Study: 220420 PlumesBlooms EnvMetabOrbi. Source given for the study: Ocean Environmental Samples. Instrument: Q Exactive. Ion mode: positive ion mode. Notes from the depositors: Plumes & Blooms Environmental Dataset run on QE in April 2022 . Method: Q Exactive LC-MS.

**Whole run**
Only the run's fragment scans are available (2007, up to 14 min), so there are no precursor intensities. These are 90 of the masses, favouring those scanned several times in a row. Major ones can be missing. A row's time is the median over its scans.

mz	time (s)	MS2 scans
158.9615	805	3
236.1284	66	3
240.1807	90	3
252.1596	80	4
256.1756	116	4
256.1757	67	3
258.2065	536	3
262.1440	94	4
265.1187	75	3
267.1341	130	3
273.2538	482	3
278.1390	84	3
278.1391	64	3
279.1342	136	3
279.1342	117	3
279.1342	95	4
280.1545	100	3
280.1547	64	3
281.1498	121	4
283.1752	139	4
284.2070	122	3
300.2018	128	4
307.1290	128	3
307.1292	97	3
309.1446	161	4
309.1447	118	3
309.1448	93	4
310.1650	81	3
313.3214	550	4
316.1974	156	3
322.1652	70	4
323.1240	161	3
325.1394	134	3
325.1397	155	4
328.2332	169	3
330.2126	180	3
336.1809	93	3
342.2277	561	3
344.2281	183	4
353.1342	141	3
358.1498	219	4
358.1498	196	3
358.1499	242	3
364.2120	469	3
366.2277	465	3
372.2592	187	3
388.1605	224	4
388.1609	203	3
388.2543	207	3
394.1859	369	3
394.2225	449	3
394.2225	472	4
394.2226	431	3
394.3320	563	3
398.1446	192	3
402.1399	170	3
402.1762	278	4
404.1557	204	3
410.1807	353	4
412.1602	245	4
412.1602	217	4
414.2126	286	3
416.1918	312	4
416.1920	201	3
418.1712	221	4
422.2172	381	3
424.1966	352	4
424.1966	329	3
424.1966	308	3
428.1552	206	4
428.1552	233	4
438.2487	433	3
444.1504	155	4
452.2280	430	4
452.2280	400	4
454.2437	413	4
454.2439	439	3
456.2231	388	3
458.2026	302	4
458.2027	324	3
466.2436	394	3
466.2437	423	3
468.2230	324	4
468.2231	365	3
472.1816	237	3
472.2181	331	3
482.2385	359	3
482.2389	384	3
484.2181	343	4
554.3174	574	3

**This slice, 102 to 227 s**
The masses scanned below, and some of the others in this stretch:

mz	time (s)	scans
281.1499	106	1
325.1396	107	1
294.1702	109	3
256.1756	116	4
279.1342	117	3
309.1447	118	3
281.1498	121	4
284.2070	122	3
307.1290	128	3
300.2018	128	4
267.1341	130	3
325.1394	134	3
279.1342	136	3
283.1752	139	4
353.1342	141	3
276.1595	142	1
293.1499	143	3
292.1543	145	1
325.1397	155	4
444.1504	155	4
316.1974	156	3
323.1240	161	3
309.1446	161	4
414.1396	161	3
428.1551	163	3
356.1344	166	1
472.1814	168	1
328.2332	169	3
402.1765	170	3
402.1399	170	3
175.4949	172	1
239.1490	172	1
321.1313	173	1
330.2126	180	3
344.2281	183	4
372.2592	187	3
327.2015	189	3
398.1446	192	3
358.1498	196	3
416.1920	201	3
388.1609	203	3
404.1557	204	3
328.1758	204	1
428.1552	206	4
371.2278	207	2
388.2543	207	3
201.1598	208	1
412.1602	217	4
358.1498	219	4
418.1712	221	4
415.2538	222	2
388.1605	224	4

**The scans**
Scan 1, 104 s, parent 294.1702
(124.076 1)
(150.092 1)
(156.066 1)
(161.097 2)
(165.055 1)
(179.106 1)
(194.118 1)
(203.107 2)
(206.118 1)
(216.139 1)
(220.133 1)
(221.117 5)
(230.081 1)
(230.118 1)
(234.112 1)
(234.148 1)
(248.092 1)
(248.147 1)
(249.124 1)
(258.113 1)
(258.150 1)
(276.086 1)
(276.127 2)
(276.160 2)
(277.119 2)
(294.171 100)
Composition C16H24NO4+; not identified further. Confidence 0.98.
Peak assignments:
  m/z 294.171 C16H24NO4+ precursor
  m/z 276.160 C16H22NO3+ (H2O lost)
  m/z 258.150 C16H20NO2+ (2 H2O lost)
  m/z 234.112 C13H16NO3+ (C3H8O lost)
  m/z 230.118 C14H16NO2+
  m/z 221.117 C13H17O3+ (C3H7NO lost)
  m/z 220.133 C13H18NO2+ (C3H6O2 lost)
  m/z 216.139 C14H18NO+ (C2H6O3 lost)
  m/z 206.118 C12H16NO2+ (C4H8O2 lost)
  m/z 203.107 C13H15O2+ (C3H9NO2 lost)
  m/z 194.118 C11H16NO2+
  m/z 179.106 C11H15O2+
  m/z 165.055 C9H9O3+
  m/z 161.097 C11H13O+
  m/z 156.066 C7H10NO3+
  m/z 150.092 C9H12NO+
  m/z 124.076 C7H10NO+

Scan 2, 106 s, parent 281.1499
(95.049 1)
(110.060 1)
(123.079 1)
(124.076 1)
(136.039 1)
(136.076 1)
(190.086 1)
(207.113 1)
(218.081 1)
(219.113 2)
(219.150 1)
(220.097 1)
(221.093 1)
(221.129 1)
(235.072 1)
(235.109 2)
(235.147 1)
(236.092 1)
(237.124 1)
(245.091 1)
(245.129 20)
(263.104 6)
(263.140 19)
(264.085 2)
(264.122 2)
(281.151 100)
Composition C14H21N2O4+; not identified further. Confidence 0.99.
Peak assignments:
  m/z 281.151 C14H21N2O4+ precursor
  m/z 263.140 C14H19N2O3+ (H2O lost)
  m/z 245.129 C14H17N2O2+ (2 H2O lost)
  m/z 237.124 C12H17N2O3+ (C2H4O lost)
  m/z 236.092 C12H14NO4+ (C2H7N lost)
  m/z 221.129 C12H17N2O2+ (C2H4O2 lost)
  m/z 221.093 C11H13N2O3+ (C3H8O lost)
  m/z 219.150 C13H19N2O+ (CH2O3 lost)
  m/z 219.113 C12H15N2O2+ (C2H6O2 lost)
  m/z 218.081 C12H12NO3+
  m/z 190.086 C11H12NO2+ (C3H9NO2 lost)
  m/z 136.076 C8H10NO+
  m/z 110.060 C6H8NO+
Chance of each structure for C14H20N2O4 [M+H]+:
  NCCCC(NC(Cc1ccccc1)C(=O)O)C(=O)O: 0.16
  2,5-bis(propylamino)terephthalic acid, CCCNc1cc(C(=O)O)c(NCCC)cc1C(=O)O: 0.09
  none of these: 0.75

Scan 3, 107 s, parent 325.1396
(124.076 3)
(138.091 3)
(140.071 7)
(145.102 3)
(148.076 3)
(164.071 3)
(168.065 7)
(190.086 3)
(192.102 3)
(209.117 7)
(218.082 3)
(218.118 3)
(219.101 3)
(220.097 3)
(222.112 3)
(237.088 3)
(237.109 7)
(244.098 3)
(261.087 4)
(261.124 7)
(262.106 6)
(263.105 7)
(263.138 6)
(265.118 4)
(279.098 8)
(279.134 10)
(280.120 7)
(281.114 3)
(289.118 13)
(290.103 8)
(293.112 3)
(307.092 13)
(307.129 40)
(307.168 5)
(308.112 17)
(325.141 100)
Composition C15H21N2O6+; not identified further. Confidence 0.99.
Peak assignments:
  m/z 325.141 C15H21N2O6+ precursor
  m/z 307.129 C15H19N2O5+ (H2O lost)
  m/z 290.103 C15H16NO5+ (H2O + NH3 lost)
  m/z 289.118 C15H17N2O4+ (2 H2O lost)
  m/z 281.114 C13H17N2O5+ (C2H4O lost)
  m/z 279.134 C14H19N2O4+ (CH2O2 lost)
  m/z 279.098 C13H15N2O5+ (C2H6O lost)
  m/z 265.118 C13H17N2O4+ (C2H4O2 lost)
  m/z 261.124 C14H17N2O3+ (CH2O2 + H2O lost)
  m/z 261.087 C13H13N2O4+
  m/z 244.098 C14H14NO3+
  m/z 237.109 C8H17N2O6+ (C7H4 lost)
  m/z 222.112 C12H16NO3+
  m/z 220.097 C12H14NO3+
  m/z 218.118 C13H16NO2+
  m/z 218.082 C12H12NO3+
  m/z 209.117 C12H17O3+
  m/z 192.102 C11H14NO2+
  m/z 190.086 C11H12NO2+
  m/z 168.065 C8H10NO3+
  m/z 164.071 C9H10NO2+
  m/z 148.076 C9H10NO+
  m/z 145.102 C11H13+
  m/z 140.071 C7H10NO2+
  m/z 138.091 C8H12NO+
  m/z 124.076 C7H10NO+

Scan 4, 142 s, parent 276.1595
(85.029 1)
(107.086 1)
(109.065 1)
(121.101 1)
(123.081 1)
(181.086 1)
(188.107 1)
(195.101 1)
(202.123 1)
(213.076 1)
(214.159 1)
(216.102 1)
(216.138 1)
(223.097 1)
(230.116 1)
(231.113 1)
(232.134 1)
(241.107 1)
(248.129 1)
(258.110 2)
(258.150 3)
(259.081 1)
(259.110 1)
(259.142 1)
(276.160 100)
Ion formula probably C16H22NO3+. Confidence 0.78.
Peak assignments:
  m/z 276.160 C16H22NO3+ precursor
  m/z 258.150 C16H20NO2+ (H2O lost)
  m/z 248.129 C14H18NO3+ (C2H4 lost)
  m/z 232.134 C14H18NO2+ (C2H4O lost)
  m/z 216.138 C14H18NO+ (C2H4O2 lost)
  m/z 216.102 C13H14NO2+ (C3H8O lost)
  m/z 214.159 C15H20N+ (CH2O3 lost)
  m/z 202.123 C13H16NO+ (C3H6O2 lost)
  m/z 195.101 C11H15O3+ (C5H7N lost)
  m/z 188.107 C12H14NO+ (C4H8O2 lost)
  m/z 181.086 C10H13O3+ (C6H9N lost)
  m/z 123.081 C8H11O+
  m/z 121.101 C9H13+
  m/z 109.065 C7H9O+
  m/z 107.086 C8H11+
  m/z 85.029 C4H5O2+
Chance of each structure for C16H21NO3 [M+H]+:
  Annotine, CC12CC34C5CCCN3CC=CC4(O)C1CC5OC2=O: 0.14
  none of these: 0.86

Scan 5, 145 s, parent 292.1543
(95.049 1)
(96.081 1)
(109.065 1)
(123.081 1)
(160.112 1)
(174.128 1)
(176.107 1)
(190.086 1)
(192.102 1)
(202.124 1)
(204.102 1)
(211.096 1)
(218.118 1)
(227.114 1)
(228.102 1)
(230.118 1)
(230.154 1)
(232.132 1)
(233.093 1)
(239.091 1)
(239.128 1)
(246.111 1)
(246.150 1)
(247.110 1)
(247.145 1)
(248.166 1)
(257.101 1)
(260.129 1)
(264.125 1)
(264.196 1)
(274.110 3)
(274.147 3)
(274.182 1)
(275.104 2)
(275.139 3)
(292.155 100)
Composition C16H22NO4+; not identified further. A better scan would help confirm this.

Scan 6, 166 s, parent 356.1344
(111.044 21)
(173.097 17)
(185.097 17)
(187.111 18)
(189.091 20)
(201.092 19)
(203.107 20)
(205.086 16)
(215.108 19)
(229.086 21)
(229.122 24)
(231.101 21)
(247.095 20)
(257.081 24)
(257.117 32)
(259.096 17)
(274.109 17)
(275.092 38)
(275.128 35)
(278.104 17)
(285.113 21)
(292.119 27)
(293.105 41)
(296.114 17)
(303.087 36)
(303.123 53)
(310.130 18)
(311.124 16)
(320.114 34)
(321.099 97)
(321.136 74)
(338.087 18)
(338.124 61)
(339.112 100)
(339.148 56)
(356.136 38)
Composition C16H22NO8+; not identified further. Confidence 0.94.
Peak assignments:
  m/z 356.136 C16H22NO8+ precursor
  m/z 338.124 C16H20NO7+ (H2O lost)
  m/z 320.114 C16H18NO6+ (2 H2O lost)
  m/z 310.130 C15H20NO6+ (CH2O2 lost)
  m/z 303.087 C16H15O6+ (2 H2O + NH3 lost)
  m/z 292.119 C15H18NO5+ (CH2O2 + H2O lost)
  m/z 278.104 C14H16NO5+ (C2H6O3 lost)
  m/z 275.092 C15H15O5+
  m/z 274.109 C15H16NO4+
  m/z 259.096 C15H15O4+
  m/z 257.081 C15H13O4+
  m/z 231.101 C14H15O3+
  m/z 229.122 C15H17O2+
  m/z 229.086 C14H13O3+
  m/z 215.108 C14H15O2+
  m/z 205.086 C12H13O3+
  m/z 203.107 C13H15O2+
  m/z 201.092 C13H13O2+
  m/z 189.091 C12H13O2+
  m/z 187.111 C13H15O+
  m/z 185.097 C13H13O+
  m/z 173.097 C12H13O+
  m/z 111.044 C6H7O2+

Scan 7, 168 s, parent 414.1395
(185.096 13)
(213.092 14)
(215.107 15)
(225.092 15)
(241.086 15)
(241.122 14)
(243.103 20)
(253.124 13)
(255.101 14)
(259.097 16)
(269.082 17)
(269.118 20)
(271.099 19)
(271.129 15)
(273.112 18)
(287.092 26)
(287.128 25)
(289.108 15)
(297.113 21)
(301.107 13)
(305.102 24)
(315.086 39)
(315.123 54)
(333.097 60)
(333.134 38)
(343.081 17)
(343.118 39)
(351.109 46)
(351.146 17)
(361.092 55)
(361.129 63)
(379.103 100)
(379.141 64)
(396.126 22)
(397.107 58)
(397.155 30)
Likely formula C18H20O10 ([M+NH4]+, ion C18H24NO10+). Confidence 0.89.
Peak assignments:
  m/z 379.103 C18H19O9+ (H2O + NH3 lost)
  m/z 361.092 C18H17O8+ (2 H2O + NH3 lost)
  m/z 351.109 C17H19O8+ (CH5NO2 lost)
  m/z 343.081 C18H15O7+
  m/z 333.097 C17H17O7+
  m/z 315.086 C17H15O6+
  m/z 305.102 C16H17O6+
  m/z 301.107 C17H17O5+
  m/z 289.108 C16H17O5+
  m/z 287.128 C17H19O4+
  m/z 287.092 C16H15O5+
  m/z 273.112 C16H17O4+
  m/z 269.118 C17H17O3+
  m/z 259.097 C15H15O4+
  m/z 255.101 C16H15O3+
  m/z 243.103 C15H15O3+
  m/z 241.122 C16H17O2+
  m/z 241.086 C15H13O3+
  m/z 225.092 C15H13O2+
  m/z 215.107 C14H15O2+
  m/z 213.092 C14H13O2+
  m/z 185.096 C13H13O+

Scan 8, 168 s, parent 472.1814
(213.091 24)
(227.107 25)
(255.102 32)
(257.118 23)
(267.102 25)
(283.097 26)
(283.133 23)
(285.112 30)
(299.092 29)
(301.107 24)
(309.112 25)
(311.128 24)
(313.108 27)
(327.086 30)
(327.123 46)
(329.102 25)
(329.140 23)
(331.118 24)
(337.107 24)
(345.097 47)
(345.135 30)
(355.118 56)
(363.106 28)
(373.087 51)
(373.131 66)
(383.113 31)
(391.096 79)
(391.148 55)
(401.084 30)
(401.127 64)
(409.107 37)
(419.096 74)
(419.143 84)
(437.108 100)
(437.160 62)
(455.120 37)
Composition C21H30NO11+; not identified further.

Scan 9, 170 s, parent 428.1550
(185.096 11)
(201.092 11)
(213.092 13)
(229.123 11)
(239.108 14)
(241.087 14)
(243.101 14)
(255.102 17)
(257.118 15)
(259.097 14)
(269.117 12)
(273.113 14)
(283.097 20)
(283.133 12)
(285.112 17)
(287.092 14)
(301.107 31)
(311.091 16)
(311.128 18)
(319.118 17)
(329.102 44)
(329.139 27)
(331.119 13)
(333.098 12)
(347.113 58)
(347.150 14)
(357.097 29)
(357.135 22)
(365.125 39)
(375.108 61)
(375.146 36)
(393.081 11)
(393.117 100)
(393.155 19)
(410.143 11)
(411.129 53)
Likely formula C19H22O10 ([M+NH4]+, ion C19H26NO10+). Confidence 0.90.
Peak assignments:
  m/z 411.129 C19H23O10+ (NH3 lost)
  m/z 375.108 C19H19O8+ (2 H2O + NH3 lost)
  m/z 357.097 C19H17O7+
  m/z 347.113 C18H19O7+
  m/z 333.098 C17H17O7+
  m/z 331.119 C18H19O6+
  m/z 329.102 C18H17O6+
  m/z 319.118 C17H19O6+
  m/z 311.091 C18H15O5+
  m/z 301.107 C17H17O5+
  m/z 287.092 C16H15O5+
  m/z 285.112 C17H17O4+
  m/z 283.133 C18H19O3+
  m/z 283.097 C17H15O4+
  m/z 273.113 C16H17O4+
  m/z 269.117 C17H17O3+
  m/z 259.097 C15H15O4+
  m/z 257.118 C16H17O3+
  m/z 255.102 C16H15O3+
  m/z 243.101 C15H15O3+
  m/z 239.108 C16H15O2+
  m/z 229.123 C15H17O2+
  m/z 213.092 C14H13O2+
  m/z 201.092 C13H13O2+
  m/z 185.096 C13H13O+

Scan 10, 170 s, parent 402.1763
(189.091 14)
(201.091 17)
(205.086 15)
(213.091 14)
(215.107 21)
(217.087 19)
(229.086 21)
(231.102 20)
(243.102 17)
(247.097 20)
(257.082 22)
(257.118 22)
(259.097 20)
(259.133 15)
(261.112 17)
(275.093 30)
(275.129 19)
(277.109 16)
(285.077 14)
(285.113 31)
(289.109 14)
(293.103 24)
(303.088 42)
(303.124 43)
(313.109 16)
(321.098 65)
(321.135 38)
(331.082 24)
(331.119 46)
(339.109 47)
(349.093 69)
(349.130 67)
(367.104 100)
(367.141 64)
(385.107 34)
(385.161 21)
Likely formula C18H24O9 ([M+NH4]+, ion C18H28NO9+).

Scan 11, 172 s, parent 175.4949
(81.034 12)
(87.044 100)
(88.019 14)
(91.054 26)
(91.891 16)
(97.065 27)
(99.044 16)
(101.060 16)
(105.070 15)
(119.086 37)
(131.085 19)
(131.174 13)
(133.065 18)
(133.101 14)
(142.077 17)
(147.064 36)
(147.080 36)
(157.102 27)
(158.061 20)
Likely siloxane background ion. A better scan would help confirm this. Confidence 0.92.

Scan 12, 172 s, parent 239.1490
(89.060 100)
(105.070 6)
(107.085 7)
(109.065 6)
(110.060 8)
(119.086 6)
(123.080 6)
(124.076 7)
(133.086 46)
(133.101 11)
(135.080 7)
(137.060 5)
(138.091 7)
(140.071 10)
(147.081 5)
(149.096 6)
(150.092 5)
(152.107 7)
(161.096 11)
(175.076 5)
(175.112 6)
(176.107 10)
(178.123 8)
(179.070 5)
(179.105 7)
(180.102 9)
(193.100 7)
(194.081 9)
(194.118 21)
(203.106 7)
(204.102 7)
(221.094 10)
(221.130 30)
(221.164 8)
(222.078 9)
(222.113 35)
By mass alone: 152.107 C9H14NO+, 140.071 C7H10NO2+, 138.091 C8H12NO+, 133.086 C6H13O3+, 124.076 C7H10NO+, 110.060 C6H8NO+, 89.060 C4H9O2+. Possible markers: 133.086 (polyethylene glycol unit), 89.060 (polyethylene glycol unit).

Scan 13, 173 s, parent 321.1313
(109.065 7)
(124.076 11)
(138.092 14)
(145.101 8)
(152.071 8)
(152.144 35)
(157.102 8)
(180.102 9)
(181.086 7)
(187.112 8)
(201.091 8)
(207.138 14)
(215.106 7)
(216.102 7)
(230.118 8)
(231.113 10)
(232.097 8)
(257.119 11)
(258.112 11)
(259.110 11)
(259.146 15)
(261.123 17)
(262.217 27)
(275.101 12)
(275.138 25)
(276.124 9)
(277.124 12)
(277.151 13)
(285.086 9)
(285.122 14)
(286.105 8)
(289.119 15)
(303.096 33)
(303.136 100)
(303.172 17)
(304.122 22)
Ion formula probably C15H22NaO6+. The call may need more than this one scan.

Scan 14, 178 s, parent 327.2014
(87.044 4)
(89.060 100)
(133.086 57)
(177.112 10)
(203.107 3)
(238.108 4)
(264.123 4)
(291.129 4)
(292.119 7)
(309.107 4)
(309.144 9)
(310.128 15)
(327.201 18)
Tentatively heptaethylene glycol, OCCOCCOCCOCCOCCOCCOCCO or a related isomer (C14H30O8, [M+H]+). Confidence 0.69.
Peak assignments:
  m/z 327.201 C14H31O8+ precursor
  m/z 177.112 C8H17O4+
  m/z 133.086 C6H13O3+
  m/z 89.060 C4H9O2+
Chance of each structure for C14H30O8 [M+H]+:
  heptaethylene glycol, OCCOCCOCCOCCOCCOCCOCCO: 0.14
  none of these: 0.86

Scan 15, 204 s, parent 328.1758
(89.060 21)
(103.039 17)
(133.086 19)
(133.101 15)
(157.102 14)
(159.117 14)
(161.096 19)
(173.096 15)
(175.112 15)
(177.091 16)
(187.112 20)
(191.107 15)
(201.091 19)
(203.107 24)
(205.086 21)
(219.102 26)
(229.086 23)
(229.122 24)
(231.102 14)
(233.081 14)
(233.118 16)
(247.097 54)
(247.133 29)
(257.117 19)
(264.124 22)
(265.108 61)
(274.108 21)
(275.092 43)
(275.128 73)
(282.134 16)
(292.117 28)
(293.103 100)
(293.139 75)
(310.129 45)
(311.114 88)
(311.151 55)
Composition C16H26NO6+; not identified further. Confidence 1.00.
Peak assignments:
  m/z 293.139 C16H21O5+ (H2O + NH3 lost)
  m/z 282.134 C14H20NO5+ (C2H6O lost)
  m/z 275.128 C16H19O4+ (2 H2O + NH3 lost)
  m/z 265.108 C14H17O5+
  m/z 264.124 C14H18NO4+
  m/z 257.117 C16H17O3+
  m/z 247.133 C15H19O3+
  m/z 247.097 C14H15O4+
  m/z 233.118 C14H17O3+
  m/z 233.081 C13H13O4+
  m/z 231.102 C14H15O3+
  m/z 229.122 C15H17O2+
  m/z 229.086 C14H13O3+
  m/z 219.102 C13H15O3+
  m/z 203.107 C13H15O2+
  m/z 201.091 C13H13O2+
  m/z 191.107 C12H15O2+
  m/z 187.112 C13H15O+
  m/z 177.091 C11H13O2+
  m/z 175.112 C12H15O+
  m/z 173.096 C12H13O+
  m/z 161.096 C11H13O+
  m/z 159.117 C12H15+
  m/z 157.102 C12H13+
  m/z 133.101 C10H13+
  m/z 133.086 C6H13O3+
  m/z 103.039 C4H7O3+
  m/z 89.060 C4H9O2+

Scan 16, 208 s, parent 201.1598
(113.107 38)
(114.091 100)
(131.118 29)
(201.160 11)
Likely formula C10H20N2O2 ([M+H]+, ion C10H21N2O2+). Confidence 0.98.
Peak assignments:
  m/z 201.160 C10H21N2O2+ precursor
  m/z 131.118 C6H15N2O+ (C4H6O lost)
  m/z 114.091 C6H12NO+ (C4H9NO lost)
  m/z 113.107 C6H13N2+ (C4H8O2 lost)

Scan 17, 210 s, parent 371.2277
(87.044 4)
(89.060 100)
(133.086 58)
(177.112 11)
Composition C16H35O9+; not identified further. Confidence 0.99. Class: Organooxygen compounds.
Peak assignments:
  m/z 177.112 C8H17O4+
  m/z 133.086 C6H13O3+
  m/z 89.060 C4H9O2+
  m/z 87.044 C4H7O2+

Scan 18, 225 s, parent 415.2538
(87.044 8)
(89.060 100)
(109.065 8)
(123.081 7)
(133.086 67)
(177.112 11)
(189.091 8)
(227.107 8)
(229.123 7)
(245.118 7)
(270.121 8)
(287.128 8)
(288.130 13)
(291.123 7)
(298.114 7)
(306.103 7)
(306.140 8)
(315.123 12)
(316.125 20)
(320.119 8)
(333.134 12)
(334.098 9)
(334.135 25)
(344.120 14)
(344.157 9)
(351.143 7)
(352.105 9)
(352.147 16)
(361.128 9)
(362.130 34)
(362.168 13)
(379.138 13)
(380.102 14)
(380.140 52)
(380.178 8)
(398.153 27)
Likely Nonaethylene glycol, OCCOCCOCCOCCOCCOCCOCCOCCOCCO or a close isomer (C18H38O10, [M+H]+). Some main peaks are unassigned, so the spectrum may be mixed.

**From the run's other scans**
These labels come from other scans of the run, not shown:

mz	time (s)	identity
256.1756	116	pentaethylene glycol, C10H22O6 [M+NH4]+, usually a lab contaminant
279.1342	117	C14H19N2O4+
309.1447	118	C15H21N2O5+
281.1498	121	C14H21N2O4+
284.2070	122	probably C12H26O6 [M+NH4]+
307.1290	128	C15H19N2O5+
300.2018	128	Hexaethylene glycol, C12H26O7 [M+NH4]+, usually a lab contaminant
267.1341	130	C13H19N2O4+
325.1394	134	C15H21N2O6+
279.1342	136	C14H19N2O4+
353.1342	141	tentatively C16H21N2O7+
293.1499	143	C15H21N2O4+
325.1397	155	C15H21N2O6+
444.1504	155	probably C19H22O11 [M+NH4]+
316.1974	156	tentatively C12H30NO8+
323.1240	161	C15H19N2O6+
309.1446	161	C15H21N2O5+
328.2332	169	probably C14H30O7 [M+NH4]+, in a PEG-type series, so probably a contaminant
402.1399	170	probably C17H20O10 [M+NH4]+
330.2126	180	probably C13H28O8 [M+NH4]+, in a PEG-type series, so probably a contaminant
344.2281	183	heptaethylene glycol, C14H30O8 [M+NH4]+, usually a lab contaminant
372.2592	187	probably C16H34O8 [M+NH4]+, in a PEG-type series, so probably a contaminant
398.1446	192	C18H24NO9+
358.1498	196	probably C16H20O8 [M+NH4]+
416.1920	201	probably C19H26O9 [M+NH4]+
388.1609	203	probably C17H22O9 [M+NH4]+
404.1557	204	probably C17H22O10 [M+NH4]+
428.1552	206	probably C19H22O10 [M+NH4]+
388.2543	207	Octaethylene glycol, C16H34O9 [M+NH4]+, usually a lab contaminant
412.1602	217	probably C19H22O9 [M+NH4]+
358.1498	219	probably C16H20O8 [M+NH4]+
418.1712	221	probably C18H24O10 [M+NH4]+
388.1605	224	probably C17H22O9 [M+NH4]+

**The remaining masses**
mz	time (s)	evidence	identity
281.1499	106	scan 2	C14H21N2O4+
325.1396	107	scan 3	C15H21N2O6+
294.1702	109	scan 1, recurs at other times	C16H24NO4+ (perhaps background, or a peak's tail)
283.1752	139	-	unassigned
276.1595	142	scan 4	tentatively C16H22NO3+
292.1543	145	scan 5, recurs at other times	probably C16H22NO4+ (perhaps background, or a peak's tail)
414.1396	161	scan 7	probably C18H20O10 [M+NH4]+
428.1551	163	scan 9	probably C19H22O10 [M+NH4]+
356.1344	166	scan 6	C16H22NO8+
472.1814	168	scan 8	probably C21H30NO11+
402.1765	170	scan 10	probably C18H24O9 [M+NH4]+
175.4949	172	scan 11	probably a siloxane background ion
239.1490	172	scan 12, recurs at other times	unassigned (perhaps background, or a peak's tail)
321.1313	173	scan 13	tentatively C15H22NaO6+
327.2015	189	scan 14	tentatively heptaethylene glycol or an isomer, C14H30O8 [M+H]+, usually a lab contaminant
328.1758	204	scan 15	C16H26NO6+
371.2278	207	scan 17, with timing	probably [M+H]+ of the molecule that gives 388.2543 (Octaethylene glycol), usually a lab contaminant
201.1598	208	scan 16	probably C10H20N2O2 [M+H]+
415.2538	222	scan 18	likely Nonaethylene glycol or an isomer, C18H38O10 [M+H]+ (the spectrum may be mixed), usually a lab contaminant

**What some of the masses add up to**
- At 207 s, 2 masses probably come from one molecule, Octaethylene glycol (C16H34O9), usually a lab contaminant: 388.2543 [M+NH4]+ and 371.2278 [M+H]+.